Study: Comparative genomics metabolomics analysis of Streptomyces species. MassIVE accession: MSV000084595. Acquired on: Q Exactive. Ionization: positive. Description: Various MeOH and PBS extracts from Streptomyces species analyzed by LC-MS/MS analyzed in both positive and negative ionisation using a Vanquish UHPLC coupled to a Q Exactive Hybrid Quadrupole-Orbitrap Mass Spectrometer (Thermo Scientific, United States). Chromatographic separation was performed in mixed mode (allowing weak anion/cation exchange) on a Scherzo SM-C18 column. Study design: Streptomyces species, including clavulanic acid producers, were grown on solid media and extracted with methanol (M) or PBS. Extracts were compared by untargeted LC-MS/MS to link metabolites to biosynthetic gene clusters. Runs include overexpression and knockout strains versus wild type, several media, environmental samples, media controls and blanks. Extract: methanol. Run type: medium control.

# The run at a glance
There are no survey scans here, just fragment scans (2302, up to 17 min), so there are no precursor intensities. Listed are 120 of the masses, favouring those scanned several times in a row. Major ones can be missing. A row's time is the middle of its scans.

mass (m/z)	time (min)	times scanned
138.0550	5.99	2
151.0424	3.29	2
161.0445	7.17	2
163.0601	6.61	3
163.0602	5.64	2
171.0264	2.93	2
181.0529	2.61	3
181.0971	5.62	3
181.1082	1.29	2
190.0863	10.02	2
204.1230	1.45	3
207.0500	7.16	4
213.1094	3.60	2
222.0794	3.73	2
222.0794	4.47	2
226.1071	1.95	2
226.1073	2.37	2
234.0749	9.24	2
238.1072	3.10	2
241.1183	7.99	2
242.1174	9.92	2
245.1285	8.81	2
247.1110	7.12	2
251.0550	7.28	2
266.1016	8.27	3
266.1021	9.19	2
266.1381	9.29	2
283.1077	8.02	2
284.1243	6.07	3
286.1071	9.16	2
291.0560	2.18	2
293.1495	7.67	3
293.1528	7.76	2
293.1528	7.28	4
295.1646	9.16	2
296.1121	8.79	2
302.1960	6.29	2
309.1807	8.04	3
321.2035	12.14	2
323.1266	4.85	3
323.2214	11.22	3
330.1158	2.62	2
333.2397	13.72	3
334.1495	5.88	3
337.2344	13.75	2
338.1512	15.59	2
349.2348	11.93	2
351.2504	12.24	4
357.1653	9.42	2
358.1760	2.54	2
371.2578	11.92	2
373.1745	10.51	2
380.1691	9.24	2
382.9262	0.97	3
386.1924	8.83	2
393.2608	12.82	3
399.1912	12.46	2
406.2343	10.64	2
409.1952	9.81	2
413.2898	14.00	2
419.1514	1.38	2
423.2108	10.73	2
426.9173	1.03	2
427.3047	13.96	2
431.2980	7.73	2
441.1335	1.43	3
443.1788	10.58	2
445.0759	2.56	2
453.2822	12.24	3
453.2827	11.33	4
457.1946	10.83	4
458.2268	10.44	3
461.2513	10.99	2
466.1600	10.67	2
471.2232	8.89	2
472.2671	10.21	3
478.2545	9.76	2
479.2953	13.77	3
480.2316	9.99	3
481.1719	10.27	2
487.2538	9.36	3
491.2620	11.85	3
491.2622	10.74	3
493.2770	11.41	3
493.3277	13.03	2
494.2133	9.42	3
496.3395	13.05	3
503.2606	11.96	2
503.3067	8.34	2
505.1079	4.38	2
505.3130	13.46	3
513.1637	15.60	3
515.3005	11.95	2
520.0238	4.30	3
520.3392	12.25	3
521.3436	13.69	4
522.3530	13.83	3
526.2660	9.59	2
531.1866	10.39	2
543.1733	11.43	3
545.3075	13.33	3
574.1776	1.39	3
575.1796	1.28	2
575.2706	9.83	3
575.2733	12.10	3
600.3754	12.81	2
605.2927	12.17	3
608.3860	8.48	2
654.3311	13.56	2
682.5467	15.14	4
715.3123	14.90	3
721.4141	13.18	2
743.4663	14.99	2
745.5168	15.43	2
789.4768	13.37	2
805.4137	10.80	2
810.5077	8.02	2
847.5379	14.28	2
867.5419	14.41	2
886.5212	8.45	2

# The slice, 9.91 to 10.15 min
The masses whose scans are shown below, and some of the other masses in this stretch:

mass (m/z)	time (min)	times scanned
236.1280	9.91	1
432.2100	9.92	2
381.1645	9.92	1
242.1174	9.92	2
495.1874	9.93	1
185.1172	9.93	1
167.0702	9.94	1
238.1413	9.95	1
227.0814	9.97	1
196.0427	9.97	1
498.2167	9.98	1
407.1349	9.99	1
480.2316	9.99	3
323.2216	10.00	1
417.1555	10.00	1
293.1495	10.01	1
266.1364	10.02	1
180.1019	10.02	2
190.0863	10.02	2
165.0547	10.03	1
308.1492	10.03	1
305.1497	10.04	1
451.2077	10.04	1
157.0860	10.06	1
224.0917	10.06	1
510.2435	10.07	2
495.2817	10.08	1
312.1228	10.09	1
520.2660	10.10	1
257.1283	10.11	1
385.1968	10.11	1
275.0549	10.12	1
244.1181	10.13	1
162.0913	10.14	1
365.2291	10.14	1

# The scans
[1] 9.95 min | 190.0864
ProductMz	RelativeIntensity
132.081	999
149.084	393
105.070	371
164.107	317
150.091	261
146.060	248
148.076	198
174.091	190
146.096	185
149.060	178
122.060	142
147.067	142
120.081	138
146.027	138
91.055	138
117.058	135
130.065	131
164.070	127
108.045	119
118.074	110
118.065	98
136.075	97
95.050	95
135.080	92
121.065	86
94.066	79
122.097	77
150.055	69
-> The ion is C11H12NO2+. Estimated probability 0.95.
Fragment ions:
150.055 C8H8NO2+ loss of C3H4
149.084 C9H11NO+•
149.060 C9H9O2+ loss of C2H3N
148.076 C9H10NO+ loss of C2H2O
147.067 C9H9NO+•
146.096 C10H12N+ loss of CO2
146.060 C9H8NO+ loss of C2H4O
136.075 C8H10NO+ loss of C3H2O
135.080 C9H11O+ loss of C2HNO
132.081 C9H10N+ loss of C2H2O2
130.065 C9H8N+ loss of C2H4O2
122.060 C7H8NO+ loss of C4H4O
121.065 C8H9O+ loss of C3H3NO
120.081 C8H10N+ loss of C3H2O2
118.065 C8H8N+ loss of C3H4O2
117.058 C8H7N+•
108.045 C6H6NO+ loss of C5H6O
105.070 C8H9+ loss of C3H3NO2
95.050 C6H7O+ loss of C5H5NO
94.066 C6H8N+ loss of C5H4O2
91.055 C7H7+ loss of C4H5NO2

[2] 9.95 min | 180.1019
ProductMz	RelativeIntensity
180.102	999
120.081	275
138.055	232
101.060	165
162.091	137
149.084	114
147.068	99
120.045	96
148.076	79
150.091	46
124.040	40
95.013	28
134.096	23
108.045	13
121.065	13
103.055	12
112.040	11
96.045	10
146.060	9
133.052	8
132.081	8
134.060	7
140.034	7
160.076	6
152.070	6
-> The ion is C10H14NO2+. Estimated probability 0.99.
Fragment ions:
180.102 C10H14NO2+ precursor
162.091 C10H12NO+ loss of H2O
150.091 C9H12NO+ loss of CH2O
149.084 C9H11NO+•
148.076 C9H10NO+ loss of CH4O
147.068 C9H9NO+•
138.055 C7H8NO2+ loss of C3H6
134.096 C9H12N+ loss of CH2O2
124.040 C6H6NO2+ loss of C4H8
121.065 C8H9O+ loss of C2H5NO
120.081 C8H10N+ loss of C2H4O2
120.045 C7H6NO+ loss of C3H8O
112.040 C5H6NO2+ loss of C5H8
108.045 C6H6NO+ loss of C4H8O
103.055 C8H7+ loss of C2H7NO2
101.060 C5H9O2+ loss of C5H5N
95.013 C5H3O2+ loss of C5H11N

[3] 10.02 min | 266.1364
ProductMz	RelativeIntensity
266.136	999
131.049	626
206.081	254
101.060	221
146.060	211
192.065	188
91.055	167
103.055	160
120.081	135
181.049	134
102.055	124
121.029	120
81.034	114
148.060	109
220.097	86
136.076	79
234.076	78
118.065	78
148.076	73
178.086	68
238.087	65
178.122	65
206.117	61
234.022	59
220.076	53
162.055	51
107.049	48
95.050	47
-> Fragments with one fitting formula: 102.055 C4H8NO2+, 101.060 C5H9O2+, 95.050 C6H7O+, 81.034 C5H5O+. No formula scored well. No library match.

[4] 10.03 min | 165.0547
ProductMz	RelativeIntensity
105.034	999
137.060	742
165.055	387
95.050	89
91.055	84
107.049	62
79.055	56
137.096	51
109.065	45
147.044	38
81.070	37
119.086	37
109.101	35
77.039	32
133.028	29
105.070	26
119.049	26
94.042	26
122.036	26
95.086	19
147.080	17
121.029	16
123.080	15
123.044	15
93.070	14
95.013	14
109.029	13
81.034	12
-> The ion is C9H9O3+. Estimated probability 1.00.
Fragment ions:
165.055 C9H9O3+ precursor
137.060 C8H9O2+ loss of CO
109.065 C7H9O+ loss of C2O2
107.049 C7H7O+ loss of C2H2O2
105.034 C7H5O+ loss of C2H4O2
95.050 C6H7O+ loss of C3H2O2
91.055 C7H7+ loss of C2H2O3
79.055 C6H7+ loss of C3H2O3

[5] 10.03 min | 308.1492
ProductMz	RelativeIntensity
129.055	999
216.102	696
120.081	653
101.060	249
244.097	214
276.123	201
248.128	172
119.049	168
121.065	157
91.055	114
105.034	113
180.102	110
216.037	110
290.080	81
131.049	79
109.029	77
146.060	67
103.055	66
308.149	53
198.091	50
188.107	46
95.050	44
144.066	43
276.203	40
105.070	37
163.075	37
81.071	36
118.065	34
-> Likely formula C16H21NO5 ([M+H]+, ion C16H22NO5+). Estimated probability 0.95.
Candidates for C16H21NO5 [M+H]+, with the chance of each:
COC(=O)CCCC(=O)NC(Cc1ccccc1)C(=O)OC (in silico), p=0.13
COC(=O)C(Cc1ccccc1)NC(=O)CCCCC(=O)O, p=0.03
not listed, p=0.84
Fragment ions:
308.149 C16H22NO5+ precursor
276.123 C15H18NO4+ loss of CH4O
248.128 C14H18NO3+ loss of C2H4O2
244.097 C14H14NO3+
216.102 C13H14NO2+ loss of C3H8O3
198.091 C13H12NO+
188.107 C12H14NO+
180.102 C10H14NO2+
146.060 C9H8NO+
144.066 C6H10NO3+
131.049 C9H7O+
129.055 C6H9O3+
121.065 C8H9O+
120.081 C8H10N+
119.049 C8H7O+
109.029 C6H5O2+
105.034 C7H5O+
103.055 C8H7+
101.060 C5H9O2+
95.050 C6H7O+
91.055 C7H7+

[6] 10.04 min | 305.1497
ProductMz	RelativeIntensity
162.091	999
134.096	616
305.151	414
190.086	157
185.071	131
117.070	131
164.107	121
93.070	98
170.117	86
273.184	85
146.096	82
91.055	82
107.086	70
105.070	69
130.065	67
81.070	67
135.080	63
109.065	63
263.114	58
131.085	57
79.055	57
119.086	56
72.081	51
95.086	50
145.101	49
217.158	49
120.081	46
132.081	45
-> Ion formula probably C16H21N2O4+. Estimated probability 0.70.
Fragment ions:
305.151 C16H21N2O4+ precursor
217.158 C15H21O+ loss of CN2O3
190.086 C11H12NO2+
185.071 C11H9N2O+
170.117 C9H16NO2+
164.107 C10H14NO+
162.091 C10H12NO+
146.096 C10H12N+
145.101 C11H13+
135.080 C9H11O+
134.096 C9H12N+
132.081 C9H10N+
131.085 C10H11+
130.065 C9H8N+
120.081 C8H10N+
119.086 C9H11+
117.070 C9H9+
109.065 C7H9O+
107.086 C8H11+
105.070 C8H9+
95.086 C7H11+
93.070 C7H9+
91.055 C7H7+
81.070 C6H9+
79.055 C6H7+
72.081 C4H10N+

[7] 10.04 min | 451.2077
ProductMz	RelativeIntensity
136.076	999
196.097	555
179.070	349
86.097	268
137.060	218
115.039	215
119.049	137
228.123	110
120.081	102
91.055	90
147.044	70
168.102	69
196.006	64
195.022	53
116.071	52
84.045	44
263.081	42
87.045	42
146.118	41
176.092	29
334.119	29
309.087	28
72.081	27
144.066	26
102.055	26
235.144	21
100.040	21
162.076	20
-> Ion formula probably C22H31N2O8+. Estimated probability 0.58.
Fragment ions:
228.123 C11H18NO4+
196.097 C10H14NO3+
179.070 C10H11O3+
168.102 C9H14NO2+
147.044 C9H7O2+
146.118 C7H16NO2+
137.060 C8H9O2+
136.076 C8H10NO+
120.081 C8H10N+
119.049 C8H7O+
116.071 C5H10NO2+
115.039 C5H7O3+
91.055 C7H7+
87.045 C4H7O2+
86.097 C5H12N+
84.045 C4H6NO+

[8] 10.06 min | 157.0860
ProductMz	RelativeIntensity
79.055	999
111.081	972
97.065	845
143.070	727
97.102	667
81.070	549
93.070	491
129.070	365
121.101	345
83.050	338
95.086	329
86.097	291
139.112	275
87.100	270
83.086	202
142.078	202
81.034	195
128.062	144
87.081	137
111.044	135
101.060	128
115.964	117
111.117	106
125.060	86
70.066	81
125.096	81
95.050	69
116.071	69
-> The ion is best explained as C8H13O3+.
Fragment ions:
143.070 C7H11O3+ loss of CH2
125.060 C7H9O2+ loss of CH4O
111.081 C7H11O+ loss of CH2O2
111.044 C6H7O2+ loss of C2H6O
101.060 C5H9O2+ loss of C3H4O
97.065 C6H9O+ loss of C2H4O2
95.086 C7H11+ loss of CH2O3
95.050 C6H7O+ loss of C2H6O2
93.070 C7H9+ loss of CH2O2 + H2O
87.081 C5H11O+ loss of C3H2O2
83.086 C6H11+ loss of C2H2O3
83.050 C5H7O+ loss of C3H6O2
81.070 C6H9+ loss of C2H4O3
81.034 C5H5O+ loss of C3H8O2
79.055 C6H7+ loss of C2H6O3

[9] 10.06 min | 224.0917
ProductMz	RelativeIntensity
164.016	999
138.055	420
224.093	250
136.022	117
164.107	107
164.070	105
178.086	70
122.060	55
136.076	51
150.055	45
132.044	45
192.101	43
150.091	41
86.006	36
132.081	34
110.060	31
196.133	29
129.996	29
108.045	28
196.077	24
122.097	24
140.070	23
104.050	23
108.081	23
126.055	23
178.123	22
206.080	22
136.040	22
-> Likely formula C11H13NO4 ([M+H]+, ion C11H14NO4+). Some main peaks are unassigned, so the spectrum may be mixed.

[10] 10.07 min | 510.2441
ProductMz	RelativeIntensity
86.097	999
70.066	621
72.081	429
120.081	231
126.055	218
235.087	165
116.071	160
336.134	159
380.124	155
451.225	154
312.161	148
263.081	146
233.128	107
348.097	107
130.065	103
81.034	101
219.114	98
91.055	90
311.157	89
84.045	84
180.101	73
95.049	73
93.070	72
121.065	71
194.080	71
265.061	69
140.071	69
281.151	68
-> Fragments with one fitting formula: 140.071 C7H10NO2+, 130.065 C9H8N+, 126.055 C6H8NO2+, 121.065 C8H9O+, 120.081 C8H10N+, 116.071 C5H10NO2+, 95.049 C6H7O+, 93.070 C7H9+, 91.055 C7H7+, 86.097 C5H12N+, 84.045 C4H6NO+, 81.034 C5H5O+. Possible markers: 120.081 (phenylalanine immonium), 86.097 (leucine or isoleucine immonium). No formula scored well. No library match.

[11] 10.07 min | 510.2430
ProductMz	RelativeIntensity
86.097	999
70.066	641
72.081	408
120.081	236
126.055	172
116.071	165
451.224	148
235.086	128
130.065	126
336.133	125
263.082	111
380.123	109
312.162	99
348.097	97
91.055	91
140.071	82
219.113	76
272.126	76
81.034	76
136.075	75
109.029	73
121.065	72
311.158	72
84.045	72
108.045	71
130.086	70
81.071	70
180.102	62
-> Fragments with one fitting formula: 140.071 C7H10NO2+, 130.086 C6H12NO2+, 130.065 C9H8N+, 126.055 C6H8NO2+, 121.065 C8H9O+, 120.081 C8H10N+, 116.071 C5H10NO2+, 109.029 C6H5O2+, 108.045 C6H6NO+, 91.055 C7H7+, 86.097 C5H12N+, 84.045 C4H6NO+. Possible markers: 120.081 (phenylalanine immonium), 86.097 (leucine or isoleucine immonium). No formula scored well. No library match.

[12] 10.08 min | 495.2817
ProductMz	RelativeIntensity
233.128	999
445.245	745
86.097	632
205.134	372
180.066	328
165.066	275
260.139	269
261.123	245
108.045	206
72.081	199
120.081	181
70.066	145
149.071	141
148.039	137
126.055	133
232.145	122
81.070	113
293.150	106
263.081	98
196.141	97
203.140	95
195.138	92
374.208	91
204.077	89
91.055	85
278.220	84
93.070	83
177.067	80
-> Fragments with one fitting formula: 149.071 C8H9N2O+, 148.039 C8H6NO2+, 126.055 C6H8NO2+, 120.081 C8H10N+, 108.045 C6H6NO+, 93.070 C7H9+, 91.055 C7H7+, 86.097 C5H12N+, 81.070 C6H9+. Possible markers: 120.081 (phenylalanine immonium), 86.097 (leucine or isoleucine immonium). Candidate ion formulas, none certain: C24H39N4O7+, score 0.10. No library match.

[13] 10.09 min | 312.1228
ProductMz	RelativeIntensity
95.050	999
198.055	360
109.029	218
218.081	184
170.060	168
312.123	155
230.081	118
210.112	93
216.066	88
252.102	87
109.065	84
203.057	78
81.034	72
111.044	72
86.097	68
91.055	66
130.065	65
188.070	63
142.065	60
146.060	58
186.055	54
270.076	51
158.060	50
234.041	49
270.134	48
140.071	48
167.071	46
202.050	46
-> Likely formula C18H17NO4 ([M+H]+, ion C18H18NO4+). Estimated probability 0.81.
Candidates for C18H17NO4 [M+H]+, with the chance of each:
5-methoxy-1,2-dimethyl-3-(phenoxymethyl)indole-4,7-dione, COC1=CC(=O)c2c(c(COc3ccccc3)c(C)n2C)C1=O, p=0.14
not listed, p=0.86
Fragment ions:
312.123 C18H18NO4+ precursor
252.102 C16H14NO2+ loss of C2H4O2
230.081 C13H12NO3+ loss of C5H6O
218.081 C12H12NO3+ loss of C6H6O
216.066 C12H10NO3+ loss of C6H8O
202.050 C11H8NO3+
198.055 C12H8NO2+
188.070 C11H10NO2+
186.055 C11H8NO2+
170.060 C11H8NO+
167.071 C9H11O3+
158.060 C10H8NO+
146.060 C9H8NO+
142.065 C10H8N+
140.071 C7H10NO2+
130.065 C9H8N+
111.044 C6H7O2+
109.065 C7H9O+
109.029 C6H5O2+
95.050 C6H7O+
91.055 C7H7+
81.034 C5H5O+

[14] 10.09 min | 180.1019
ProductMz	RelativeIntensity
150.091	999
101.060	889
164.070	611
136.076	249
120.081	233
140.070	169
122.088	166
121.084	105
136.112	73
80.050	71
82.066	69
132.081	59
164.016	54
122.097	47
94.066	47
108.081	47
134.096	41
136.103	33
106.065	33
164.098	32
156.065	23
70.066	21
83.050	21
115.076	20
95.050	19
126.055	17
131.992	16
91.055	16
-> The ion is C10H14NO2+. Estimated probability 0.99.
Fragment ions:
164.070 C9H10NO2+ loss of CH4
150.091 C9H12NO+ loss of CH2O
140.070 C7H10NO2+ loss of C3H4
136.112 C9H14N+ loss of CO2
136.076 C8H10NO+ loss of C2H4O
134.096 C9H12N+ loss of CH2O2
132.081 C9H10N+ loss of CH4O2
122.097 C8H12N+ loss of C2H2O2
120.081 C8H10N+ loss of C2H4O2
108.081 C7H10N+ loss of C3H4O2
101.060 C5H9O2+ loss of C5H5N
94.066 C6H8N+ loss of C4H6O2
82.066 C5H8N+ loss of C5H6O2
80.050 C5H6N+

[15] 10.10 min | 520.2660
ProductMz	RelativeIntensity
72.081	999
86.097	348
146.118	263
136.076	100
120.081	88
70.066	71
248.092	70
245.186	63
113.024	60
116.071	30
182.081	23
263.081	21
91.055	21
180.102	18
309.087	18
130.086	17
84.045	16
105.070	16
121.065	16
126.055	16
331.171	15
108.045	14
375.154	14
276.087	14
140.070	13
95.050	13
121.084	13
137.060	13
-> Fragments with one fitting formula: 146.118 C7H16NO2+, 136.076 C8H10NO+, 120.081 C8H10N+, 113.024 C5H5O3+, 86.097 C5H12N+. Possible markers: 86.097 (leucine or isoleucine immonium). No formula scored well. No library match.

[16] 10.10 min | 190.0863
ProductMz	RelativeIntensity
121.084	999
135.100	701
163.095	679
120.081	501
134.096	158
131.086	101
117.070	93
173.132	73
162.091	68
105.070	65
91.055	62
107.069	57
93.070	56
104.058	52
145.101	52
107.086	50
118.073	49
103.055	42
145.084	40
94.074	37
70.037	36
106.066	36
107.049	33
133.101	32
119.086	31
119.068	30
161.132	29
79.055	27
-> Ion formula probably C11H12NO2+. Some main peaks are unassigned, so the spectrum may be mixed.

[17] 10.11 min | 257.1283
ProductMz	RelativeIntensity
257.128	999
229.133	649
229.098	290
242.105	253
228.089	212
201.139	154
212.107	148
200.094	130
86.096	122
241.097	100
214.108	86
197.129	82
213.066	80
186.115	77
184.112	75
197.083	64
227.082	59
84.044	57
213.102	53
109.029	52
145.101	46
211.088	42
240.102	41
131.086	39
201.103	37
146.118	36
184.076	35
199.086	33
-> The ion is C15H17N2O2+. Estimated probability 1.00.
Fragment ions:
257.128 C15H17N2O2+ precursor
242.105 C14H14N2O2+•
241.097 C14H13N2O2+ loss of CH4
240.102 C15H14NO2+ loss of NH3
229.133 C14H17N2O+ loss of CO
229.098 C13H13N2O2+ loss of C2H4
228.089 C13H12N2O2+•
227.082 C13H11N2O2+ loss of C2H6
213.066 C12H9N2O2+ loss of C3H8
212.107 C14H14NO+ loss of CH3NO
211.088 C13H11N2O+ loss of C2H6O
201.139 C13H17N2+ loss of C2O2
201.103 C12H13N2O+ loss of C3H4O
200.094 C12H12N2O+•
199.086 C12H11N2O+ loss of C3H6O
186.115 C12H14N2+•
184.112 C13H14N+ loss of C2H3NO2
184.076 C12H10NO+ loss of C3H7NO
145.101 C11H13+
131.086 C10H11+
109.029 C6H5O2+
86.096 C5H12N+
84.044 C4H6NO+

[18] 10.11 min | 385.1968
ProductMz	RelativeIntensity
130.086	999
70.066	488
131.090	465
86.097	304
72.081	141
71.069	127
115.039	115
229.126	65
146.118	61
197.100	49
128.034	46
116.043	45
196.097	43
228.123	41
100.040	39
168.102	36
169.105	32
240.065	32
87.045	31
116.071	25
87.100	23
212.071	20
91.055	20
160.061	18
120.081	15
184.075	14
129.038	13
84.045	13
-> Ion formula probably C18H29N2O7+. Estimated probability 0.60.
Fragment ions:
228.123 C11H18NO4+
196.097 C10H14NO3+
146.118 C7H16NO2+
130.086 C6H12NO2+
128.034 C5H6NO3+
115.039 C5H7O3+
86.097 C5H12N+
72.081 C4H10N+
70.066 C4H8N+

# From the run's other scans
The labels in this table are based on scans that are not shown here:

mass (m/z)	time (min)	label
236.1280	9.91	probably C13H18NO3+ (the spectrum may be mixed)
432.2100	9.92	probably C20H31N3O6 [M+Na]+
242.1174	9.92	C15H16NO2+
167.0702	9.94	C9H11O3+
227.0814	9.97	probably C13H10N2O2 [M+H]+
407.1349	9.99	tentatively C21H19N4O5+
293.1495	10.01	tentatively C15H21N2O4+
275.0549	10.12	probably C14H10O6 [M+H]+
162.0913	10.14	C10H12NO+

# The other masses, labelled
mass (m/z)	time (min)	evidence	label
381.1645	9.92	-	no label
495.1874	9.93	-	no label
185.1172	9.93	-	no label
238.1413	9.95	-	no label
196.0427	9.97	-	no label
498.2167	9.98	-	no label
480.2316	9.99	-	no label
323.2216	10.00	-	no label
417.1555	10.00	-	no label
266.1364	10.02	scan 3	no label
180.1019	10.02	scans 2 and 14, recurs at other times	C10H14NO2+ (perhaps background, or a peak's tail)
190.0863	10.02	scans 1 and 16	C11H12NO2+
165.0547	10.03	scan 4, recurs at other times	C9H9O3+ (perhaps background, or a peak's tail)
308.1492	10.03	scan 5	probably C16H21NO5 [M+H]+
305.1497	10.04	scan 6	tentatively C16H21N2O4+
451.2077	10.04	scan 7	tentatively C22H31N2O8+
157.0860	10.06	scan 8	C8H13O3+
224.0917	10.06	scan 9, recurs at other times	probably C11H13NO4 [M+H]+ (the spectrum may be mixed) (perhaps background, or a peak's tail)
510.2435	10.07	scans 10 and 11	no label
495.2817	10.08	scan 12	no label
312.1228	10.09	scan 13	probably C18H17NO4 [M+H]+
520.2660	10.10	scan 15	no label
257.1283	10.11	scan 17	C15H17N2O2+
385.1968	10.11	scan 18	tentatively C18H29N2O7+
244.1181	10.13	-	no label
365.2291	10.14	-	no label